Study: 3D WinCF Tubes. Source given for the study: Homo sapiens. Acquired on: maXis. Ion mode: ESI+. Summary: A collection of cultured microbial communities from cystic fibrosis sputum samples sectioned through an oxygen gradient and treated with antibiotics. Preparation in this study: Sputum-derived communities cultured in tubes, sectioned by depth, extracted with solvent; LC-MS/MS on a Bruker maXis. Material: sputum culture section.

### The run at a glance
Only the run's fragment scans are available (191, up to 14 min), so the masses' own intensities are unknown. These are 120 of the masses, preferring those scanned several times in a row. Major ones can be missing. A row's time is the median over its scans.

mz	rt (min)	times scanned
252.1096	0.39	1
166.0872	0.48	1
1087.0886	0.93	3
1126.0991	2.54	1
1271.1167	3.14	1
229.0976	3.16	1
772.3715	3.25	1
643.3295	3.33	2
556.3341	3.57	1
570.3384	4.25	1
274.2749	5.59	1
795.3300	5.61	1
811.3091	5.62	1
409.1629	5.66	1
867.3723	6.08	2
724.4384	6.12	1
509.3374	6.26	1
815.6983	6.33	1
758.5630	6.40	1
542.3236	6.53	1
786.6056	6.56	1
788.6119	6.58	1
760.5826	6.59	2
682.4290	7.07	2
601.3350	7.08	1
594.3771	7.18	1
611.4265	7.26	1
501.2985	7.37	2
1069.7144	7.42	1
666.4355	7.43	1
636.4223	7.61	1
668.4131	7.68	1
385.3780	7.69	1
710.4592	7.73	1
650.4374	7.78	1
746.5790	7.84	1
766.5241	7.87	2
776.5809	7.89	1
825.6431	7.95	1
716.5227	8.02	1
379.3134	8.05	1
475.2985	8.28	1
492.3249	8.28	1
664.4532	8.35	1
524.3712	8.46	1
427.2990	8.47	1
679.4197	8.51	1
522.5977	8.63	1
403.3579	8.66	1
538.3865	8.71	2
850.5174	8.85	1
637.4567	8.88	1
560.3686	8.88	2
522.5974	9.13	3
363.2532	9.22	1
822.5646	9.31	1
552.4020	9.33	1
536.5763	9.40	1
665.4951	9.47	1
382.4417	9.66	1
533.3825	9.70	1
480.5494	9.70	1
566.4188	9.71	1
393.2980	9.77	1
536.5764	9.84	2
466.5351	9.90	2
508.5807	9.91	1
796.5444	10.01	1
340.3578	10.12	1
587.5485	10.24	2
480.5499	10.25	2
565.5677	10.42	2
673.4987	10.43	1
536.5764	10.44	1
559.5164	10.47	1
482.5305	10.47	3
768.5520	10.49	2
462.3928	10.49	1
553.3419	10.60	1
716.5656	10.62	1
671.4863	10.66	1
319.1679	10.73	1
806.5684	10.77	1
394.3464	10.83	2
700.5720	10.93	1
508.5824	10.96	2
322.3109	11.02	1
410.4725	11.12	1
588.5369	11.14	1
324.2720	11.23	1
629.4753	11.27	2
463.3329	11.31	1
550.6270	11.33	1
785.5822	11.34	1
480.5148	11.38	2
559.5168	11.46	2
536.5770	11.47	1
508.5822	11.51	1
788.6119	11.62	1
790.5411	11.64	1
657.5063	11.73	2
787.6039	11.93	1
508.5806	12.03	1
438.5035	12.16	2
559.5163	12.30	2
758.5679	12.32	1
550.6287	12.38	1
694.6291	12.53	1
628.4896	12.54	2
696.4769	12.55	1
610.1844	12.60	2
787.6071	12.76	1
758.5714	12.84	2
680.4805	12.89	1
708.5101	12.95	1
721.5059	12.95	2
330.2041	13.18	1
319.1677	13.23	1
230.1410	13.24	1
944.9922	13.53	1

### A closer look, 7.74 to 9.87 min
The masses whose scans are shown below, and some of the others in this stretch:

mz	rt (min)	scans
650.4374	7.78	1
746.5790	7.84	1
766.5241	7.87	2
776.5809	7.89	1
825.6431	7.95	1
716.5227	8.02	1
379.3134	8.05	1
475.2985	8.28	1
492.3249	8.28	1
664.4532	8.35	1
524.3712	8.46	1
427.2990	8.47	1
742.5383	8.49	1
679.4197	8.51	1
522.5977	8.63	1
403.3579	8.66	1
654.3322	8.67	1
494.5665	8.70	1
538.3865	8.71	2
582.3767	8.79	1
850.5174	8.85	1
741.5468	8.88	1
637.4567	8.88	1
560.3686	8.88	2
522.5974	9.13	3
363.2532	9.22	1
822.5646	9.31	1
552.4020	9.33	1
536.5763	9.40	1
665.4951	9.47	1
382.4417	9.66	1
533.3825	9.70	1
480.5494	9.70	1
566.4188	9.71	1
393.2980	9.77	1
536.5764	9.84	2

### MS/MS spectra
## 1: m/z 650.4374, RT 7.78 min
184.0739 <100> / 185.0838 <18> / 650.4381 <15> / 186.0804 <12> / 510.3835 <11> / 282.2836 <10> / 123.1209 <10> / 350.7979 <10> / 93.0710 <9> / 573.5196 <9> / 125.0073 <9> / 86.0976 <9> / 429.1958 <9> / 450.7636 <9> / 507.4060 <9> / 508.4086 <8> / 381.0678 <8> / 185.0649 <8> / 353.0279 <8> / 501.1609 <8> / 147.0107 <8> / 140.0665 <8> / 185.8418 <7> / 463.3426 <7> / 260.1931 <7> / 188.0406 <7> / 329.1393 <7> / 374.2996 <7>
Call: Likely formula C33H64NO9P ([M+H]+, ion C33H65NO9P+).
Fragment ions: m/z 329.1393 C19H21O5+; m/z 507.4060 C31H55O5+; m/z 508.4086 C27H59NO5P+; m/z 650.4381 C33H65NO9P+ (precursor)

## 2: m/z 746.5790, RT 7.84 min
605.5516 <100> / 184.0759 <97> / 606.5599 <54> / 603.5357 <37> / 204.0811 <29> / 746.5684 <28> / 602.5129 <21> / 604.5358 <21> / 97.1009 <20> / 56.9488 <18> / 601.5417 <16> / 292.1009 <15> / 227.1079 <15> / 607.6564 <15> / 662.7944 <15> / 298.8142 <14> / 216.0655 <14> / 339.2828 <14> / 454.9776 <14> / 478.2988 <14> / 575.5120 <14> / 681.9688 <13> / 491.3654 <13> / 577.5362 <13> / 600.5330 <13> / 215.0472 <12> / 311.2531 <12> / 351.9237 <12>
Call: Low-mass fragments fit 97.1009 C7H13+. Candidate ion formulas, none certain: C41H80NO10+ 0.16. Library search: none.

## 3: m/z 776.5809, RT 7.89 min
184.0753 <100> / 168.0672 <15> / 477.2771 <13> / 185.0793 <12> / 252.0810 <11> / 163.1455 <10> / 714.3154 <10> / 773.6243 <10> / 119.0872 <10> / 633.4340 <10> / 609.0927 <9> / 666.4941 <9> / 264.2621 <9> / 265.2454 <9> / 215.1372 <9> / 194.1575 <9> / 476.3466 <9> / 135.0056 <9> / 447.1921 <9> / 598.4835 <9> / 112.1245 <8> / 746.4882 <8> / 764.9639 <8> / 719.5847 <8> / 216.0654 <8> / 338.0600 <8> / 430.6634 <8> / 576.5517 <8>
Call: A weak lead: PC 34:1;O, C42H82NO9P, [M+H]+.
Fragment ions: m/z 184.0753 C12H10NO+; m/z 216.0654 C12H10NO3+; m/z 476.3466 C25H51NO5P+; m/z 576.5517 C41H70N+

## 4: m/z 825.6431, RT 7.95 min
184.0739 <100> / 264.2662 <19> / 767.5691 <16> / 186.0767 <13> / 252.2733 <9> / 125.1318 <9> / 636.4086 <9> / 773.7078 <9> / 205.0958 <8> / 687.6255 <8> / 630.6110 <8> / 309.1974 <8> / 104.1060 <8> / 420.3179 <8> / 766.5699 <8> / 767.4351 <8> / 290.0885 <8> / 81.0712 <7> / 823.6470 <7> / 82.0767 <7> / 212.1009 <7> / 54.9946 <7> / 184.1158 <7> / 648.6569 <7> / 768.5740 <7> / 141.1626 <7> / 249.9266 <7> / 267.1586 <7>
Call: A weak lead: SM 42:4;O3, C47H89N2O7P, [M+H]+. This scan alone may not settle the call.
Fragment ions: m/z 104.1060 C5H14NO+; m/z 125.1318 C9H17+; m/z 141.1626 C10H21+; m/z 205.0958 C11H13N2O2+; m/z 264.2662 C18H34N+; m/z 267.1586 C15H23O4+; m/z 766.5699 C44H81NO7P+ loss of C3H9N; m/z 767.5691 C43H80N2O7P+ loss of C4H10

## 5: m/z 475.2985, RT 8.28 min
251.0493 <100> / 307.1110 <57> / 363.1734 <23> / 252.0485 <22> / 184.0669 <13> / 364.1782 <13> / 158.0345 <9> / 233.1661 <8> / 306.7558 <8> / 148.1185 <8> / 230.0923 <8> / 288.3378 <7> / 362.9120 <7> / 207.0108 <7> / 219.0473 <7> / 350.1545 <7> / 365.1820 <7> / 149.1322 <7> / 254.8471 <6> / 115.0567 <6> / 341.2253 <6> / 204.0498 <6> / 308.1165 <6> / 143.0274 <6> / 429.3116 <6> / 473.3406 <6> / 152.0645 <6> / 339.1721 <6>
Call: Ion formula probably C28H44O4P+. This scan alone may not settle the call.

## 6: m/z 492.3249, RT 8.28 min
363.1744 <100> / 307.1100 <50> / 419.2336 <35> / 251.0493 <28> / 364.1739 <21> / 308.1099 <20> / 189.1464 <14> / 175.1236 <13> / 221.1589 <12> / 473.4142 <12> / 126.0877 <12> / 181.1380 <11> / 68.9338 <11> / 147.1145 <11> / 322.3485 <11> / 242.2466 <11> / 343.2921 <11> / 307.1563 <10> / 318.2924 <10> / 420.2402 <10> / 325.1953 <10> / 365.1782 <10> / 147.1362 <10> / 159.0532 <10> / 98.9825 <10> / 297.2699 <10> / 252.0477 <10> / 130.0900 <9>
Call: Ion formula probably C28H47NO4P+. This ion alone may not settle the call.

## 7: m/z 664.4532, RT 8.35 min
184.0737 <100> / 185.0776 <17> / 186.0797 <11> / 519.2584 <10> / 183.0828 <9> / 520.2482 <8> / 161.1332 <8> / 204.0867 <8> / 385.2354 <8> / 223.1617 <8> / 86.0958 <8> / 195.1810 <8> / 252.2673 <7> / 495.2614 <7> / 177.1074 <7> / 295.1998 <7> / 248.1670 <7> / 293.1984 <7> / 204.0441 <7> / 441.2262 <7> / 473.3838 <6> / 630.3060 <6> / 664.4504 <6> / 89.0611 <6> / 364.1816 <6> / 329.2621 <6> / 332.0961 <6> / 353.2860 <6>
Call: Probably PC 26:1;O, C34H66NO9P, as [M+H]+.
Fragment ions: m/z 86.0958 C5H12N+; m/z 161.1332 C12H17+; m/z 204.0867 C8H14NO5+; m/z 252.2673 C17H34N+; m/z 295.1998 C14H32O4P+; m/z 385.2354 C17H38O7P+; m/z 441.2262 C19H38O9P+; m/z 473.3838 C27H53O6+; m/z 664.4504 C34H67NO9P+ (precursor)

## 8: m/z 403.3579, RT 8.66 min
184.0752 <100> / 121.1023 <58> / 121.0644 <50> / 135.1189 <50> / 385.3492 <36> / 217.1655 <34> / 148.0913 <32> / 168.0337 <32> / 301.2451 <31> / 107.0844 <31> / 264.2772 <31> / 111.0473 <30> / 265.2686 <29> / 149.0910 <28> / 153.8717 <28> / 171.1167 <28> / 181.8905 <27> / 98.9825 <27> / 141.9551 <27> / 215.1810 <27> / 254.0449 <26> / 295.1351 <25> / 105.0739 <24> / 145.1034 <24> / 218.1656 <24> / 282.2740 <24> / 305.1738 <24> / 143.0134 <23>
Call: Low-mass fragments fit 171.1167 C13H15+, 149.0910 C5H13N2O3+. No confident formula. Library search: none.

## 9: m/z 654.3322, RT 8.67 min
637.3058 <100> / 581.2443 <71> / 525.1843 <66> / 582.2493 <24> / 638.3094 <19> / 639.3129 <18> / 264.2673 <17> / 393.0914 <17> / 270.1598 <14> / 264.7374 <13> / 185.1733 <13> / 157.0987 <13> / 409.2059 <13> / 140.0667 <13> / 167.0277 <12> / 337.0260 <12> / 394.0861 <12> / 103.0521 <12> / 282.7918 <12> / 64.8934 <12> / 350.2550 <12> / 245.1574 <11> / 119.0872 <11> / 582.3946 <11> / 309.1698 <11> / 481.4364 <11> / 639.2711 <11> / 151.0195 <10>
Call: Ion formula probably C33H54NO8P2+. This spectrum alone may not be enough to confirm it.

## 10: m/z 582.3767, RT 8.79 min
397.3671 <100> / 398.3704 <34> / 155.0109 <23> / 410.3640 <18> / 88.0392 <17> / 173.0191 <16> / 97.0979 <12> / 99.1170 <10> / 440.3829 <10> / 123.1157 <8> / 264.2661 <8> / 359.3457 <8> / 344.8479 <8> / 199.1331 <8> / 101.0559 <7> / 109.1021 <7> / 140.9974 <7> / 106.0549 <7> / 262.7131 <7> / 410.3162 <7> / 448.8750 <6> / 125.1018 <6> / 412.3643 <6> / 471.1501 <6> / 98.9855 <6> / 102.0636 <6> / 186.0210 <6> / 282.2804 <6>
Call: A weak lead: LPS 22:0, C28H56NO9P, [M+H]+.
Fragment ions: m/z 88.0392 C3H6NO2+; m/z 99.1170 C7H15+; m/z 109.1021 C8H13+; m/z 123.1157 C9H15+; m/z 173.0191 C3H10O6P+; m/z 199.1331 C11H19O3+; m/z 264.2661 C18H34N+; m/z 282.2804 C18H36NO+; m/z 397.3671 C25H49O3+; m/z 410.3640 C25H48NO3+

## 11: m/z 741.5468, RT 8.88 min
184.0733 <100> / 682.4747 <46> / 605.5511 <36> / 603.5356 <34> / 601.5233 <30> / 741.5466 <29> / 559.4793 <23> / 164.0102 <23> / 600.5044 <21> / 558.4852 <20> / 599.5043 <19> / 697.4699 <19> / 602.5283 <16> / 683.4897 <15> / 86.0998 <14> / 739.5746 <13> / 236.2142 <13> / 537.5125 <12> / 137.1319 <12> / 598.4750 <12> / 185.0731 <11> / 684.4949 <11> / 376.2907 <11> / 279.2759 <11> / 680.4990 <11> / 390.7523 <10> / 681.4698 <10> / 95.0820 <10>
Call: Ion formula probably C39H79N2NaO7P+. This scan alone may not settle the call.
Fragment ions: m/z 137.1319 C10H17+; m/z 279.2759 C16H36N2Na+; m/z 680.4990 C37H72NNaO6P+ loss of C2H7NO; m/z 682.4747 C36H70NNaO7P+ loss of C3H9N; m/z 684.4949 C36H72NNaO7P+ loss of C3H7N; m/z 741.5466 C39H79N2NaO7P+ (precursor)

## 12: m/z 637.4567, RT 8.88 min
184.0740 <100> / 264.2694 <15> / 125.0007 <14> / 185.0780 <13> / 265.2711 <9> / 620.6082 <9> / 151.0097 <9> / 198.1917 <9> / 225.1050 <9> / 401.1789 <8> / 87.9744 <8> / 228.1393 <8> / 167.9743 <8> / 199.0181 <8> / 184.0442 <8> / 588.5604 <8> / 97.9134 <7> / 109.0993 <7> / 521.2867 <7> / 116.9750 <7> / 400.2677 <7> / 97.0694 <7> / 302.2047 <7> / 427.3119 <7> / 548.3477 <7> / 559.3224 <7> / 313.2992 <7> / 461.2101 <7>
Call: Likely formula C32H62NO8P ([M+NH4]+, ion C32H66N2O8P+).
Chance of each structure for C32H66N2O8P [M]+: CCCCCCCCCCCCCCCCCC(=O)OCC(COP(=O)(O)OCC[N+](C)(C)C)OC(=O)CCCCCN (0.04); other (0.96)
Fragment ions: m/z 125.0007 C2H6O4P+; m/z 228.1393 C15H18NO+; m/z 264.2694 C18H34N+; m/z 427.3119 C23H43N2O5+

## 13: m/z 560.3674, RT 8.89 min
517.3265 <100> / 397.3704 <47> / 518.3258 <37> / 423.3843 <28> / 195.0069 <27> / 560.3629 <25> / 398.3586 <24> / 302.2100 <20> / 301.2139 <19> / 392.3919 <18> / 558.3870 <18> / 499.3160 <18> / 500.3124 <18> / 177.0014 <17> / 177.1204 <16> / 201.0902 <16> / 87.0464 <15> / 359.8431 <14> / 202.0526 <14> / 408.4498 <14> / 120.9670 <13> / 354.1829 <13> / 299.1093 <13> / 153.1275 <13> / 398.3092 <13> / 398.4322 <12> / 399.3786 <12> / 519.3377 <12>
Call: A weak lead: LPE 22:0, C27H56NO7P, [M+Na]+.
Fragment ions: m/z 120.9670 C2H2O4P+; m/z 153.1275 C10H17O+; m/z 201.0902 C13H13O2+; m/z 398.3586 C24H48NO3+; m/z 398.4322 C26H56NO+; m/z 399.3786 C25H51O3+; m/z 499.3160 C25H49NaO6P+ loss of C2H7NO; m/z 500.3124 C24H48NNaO6P+ loss of C3H8O; m/z 517.3265 C25H51NaO7P+ loss of C2H5N; m/z 519.3377 C25H53NaO7P+ loss of C2H3N; m/z 560.3629 C27H56NNaO7P+ (precursor)

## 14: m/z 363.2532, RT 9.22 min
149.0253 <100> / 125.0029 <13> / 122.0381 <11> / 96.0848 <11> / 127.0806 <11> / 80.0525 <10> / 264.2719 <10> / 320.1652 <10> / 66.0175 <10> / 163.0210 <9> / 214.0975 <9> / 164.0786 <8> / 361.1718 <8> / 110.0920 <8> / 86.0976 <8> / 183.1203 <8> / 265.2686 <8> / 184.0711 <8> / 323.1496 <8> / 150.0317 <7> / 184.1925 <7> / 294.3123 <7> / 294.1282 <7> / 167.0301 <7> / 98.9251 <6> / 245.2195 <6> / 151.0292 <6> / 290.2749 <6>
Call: Ion formula probably C22H35O4+. Some main peaks are unassigned, so the spectrum may be mixed.

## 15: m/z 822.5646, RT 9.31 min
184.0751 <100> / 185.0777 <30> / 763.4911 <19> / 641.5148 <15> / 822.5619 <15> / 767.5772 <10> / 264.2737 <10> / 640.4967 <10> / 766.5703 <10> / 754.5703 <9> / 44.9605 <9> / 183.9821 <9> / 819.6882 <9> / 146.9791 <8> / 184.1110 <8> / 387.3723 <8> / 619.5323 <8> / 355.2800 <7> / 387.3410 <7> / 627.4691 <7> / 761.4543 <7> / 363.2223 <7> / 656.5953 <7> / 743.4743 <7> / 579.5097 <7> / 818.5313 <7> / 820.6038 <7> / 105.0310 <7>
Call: Likely formula C46H80NO9P ([M+H]+, ion C46H81NO9P+). Class: Glycerophospholipids.
Fragment ions: m/z 184.0751 C12H10NO+; m/z 184.1110 C13H14N+; m/z 355.2800 C21H39O4+; m/z 656.5953 C43H78NO3+; m/z 763.4911 C43H72O9P+ loss of C3H9N; m/z 766.5703 C44H81NO7P+ loss of C2O2

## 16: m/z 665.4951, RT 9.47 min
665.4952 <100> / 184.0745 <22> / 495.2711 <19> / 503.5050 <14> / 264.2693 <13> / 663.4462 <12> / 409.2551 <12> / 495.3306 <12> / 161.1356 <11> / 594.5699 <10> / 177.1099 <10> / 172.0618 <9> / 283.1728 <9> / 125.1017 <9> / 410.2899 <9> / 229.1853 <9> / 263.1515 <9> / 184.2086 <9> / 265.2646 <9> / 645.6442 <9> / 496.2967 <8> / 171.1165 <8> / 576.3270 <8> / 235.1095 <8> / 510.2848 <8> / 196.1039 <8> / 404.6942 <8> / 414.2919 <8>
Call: Ion formula probably C35H71NO8P+. What was isolated is the M+1 isotope of that ion.

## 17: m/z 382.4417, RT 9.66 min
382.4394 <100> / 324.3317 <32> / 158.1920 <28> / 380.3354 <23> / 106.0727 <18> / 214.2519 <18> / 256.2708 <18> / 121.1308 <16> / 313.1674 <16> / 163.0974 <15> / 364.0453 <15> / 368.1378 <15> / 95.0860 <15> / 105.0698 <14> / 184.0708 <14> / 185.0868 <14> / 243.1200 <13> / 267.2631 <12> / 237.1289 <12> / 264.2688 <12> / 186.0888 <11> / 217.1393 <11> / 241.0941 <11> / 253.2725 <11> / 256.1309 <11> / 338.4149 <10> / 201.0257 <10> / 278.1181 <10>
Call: Low-mass fragments fit 105.0698 C8H9+, 95.0860 C7H11+. No confident formula. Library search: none.

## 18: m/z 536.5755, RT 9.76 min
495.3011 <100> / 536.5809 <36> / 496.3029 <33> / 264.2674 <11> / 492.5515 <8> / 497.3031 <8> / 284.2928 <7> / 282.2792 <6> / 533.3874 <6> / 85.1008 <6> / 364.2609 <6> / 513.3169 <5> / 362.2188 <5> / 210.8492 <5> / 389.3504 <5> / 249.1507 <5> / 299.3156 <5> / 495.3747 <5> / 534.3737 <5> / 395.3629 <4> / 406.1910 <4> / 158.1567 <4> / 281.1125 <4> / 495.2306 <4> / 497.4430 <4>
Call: Ion formula probably C36H74NO+. This scan alone may not settle the call. Some main peaks are unassigned, so the spectrum may be mixed.

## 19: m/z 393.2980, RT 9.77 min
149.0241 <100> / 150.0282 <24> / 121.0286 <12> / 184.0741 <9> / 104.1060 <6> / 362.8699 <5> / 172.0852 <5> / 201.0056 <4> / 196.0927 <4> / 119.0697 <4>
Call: Ion formula probably C22H42NaO4+. This scan alone may not settle the call.

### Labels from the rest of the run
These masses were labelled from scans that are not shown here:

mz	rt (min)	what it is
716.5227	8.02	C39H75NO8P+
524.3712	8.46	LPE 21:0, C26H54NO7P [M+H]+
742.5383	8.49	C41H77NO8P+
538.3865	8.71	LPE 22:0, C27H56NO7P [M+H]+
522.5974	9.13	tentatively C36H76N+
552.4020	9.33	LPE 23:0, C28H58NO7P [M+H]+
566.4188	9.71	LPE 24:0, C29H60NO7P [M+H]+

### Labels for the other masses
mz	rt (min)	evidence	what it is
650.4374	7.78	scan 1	probably C33H64NO9P [M+H]+
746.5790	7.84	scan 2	unknown
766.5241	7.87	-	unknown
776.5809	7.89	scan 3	tentatively PC 34:1;O, C42H82NO9P [M+H]+
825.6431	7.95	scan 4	tentatively SM 42:4;O3, C47H89N2O7P [M+H]+
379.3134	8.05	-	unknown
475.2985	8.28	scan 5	tentatively C28H44O4P+
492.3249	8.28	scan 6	tentatively C28H47NO4P+
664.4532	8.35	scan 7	likely PC 26:1;O, C34H66NO9P [M+H]+
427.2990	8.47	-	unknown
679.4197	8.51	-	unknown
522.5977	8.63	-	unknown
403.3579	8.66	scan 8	unknown
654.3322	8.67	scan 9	tentatively C33H54NO8P2+
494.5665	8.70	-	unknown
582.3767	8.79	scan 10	tentatively LPS 22:0, C28H56NO9P [M+H]+
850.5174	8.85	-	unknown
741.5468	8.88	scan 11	tentatively C39H79N2NaO7P+
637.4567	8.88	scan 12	probably C32H62NO8P [M+NH4]+
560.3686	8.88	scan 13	tentatively LPE 22:0, C27H56NO7P [M+Na]+
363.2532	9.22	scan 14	tentatively C22H35O4+ (the spectrum may be mixed)
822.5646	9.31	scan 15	probably C46H80NO9P [M+H]+
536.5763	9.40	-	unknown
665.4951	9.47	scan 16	perhaps an isotope peak of C35H71NO8P+
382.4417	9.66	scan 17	unknown
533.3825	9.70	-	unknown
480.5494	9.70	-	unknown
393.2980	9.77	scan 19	tentatively C22H42NaO4+
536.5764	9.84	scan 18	tentatively C36H74NO+ (the spectrum may be mixed)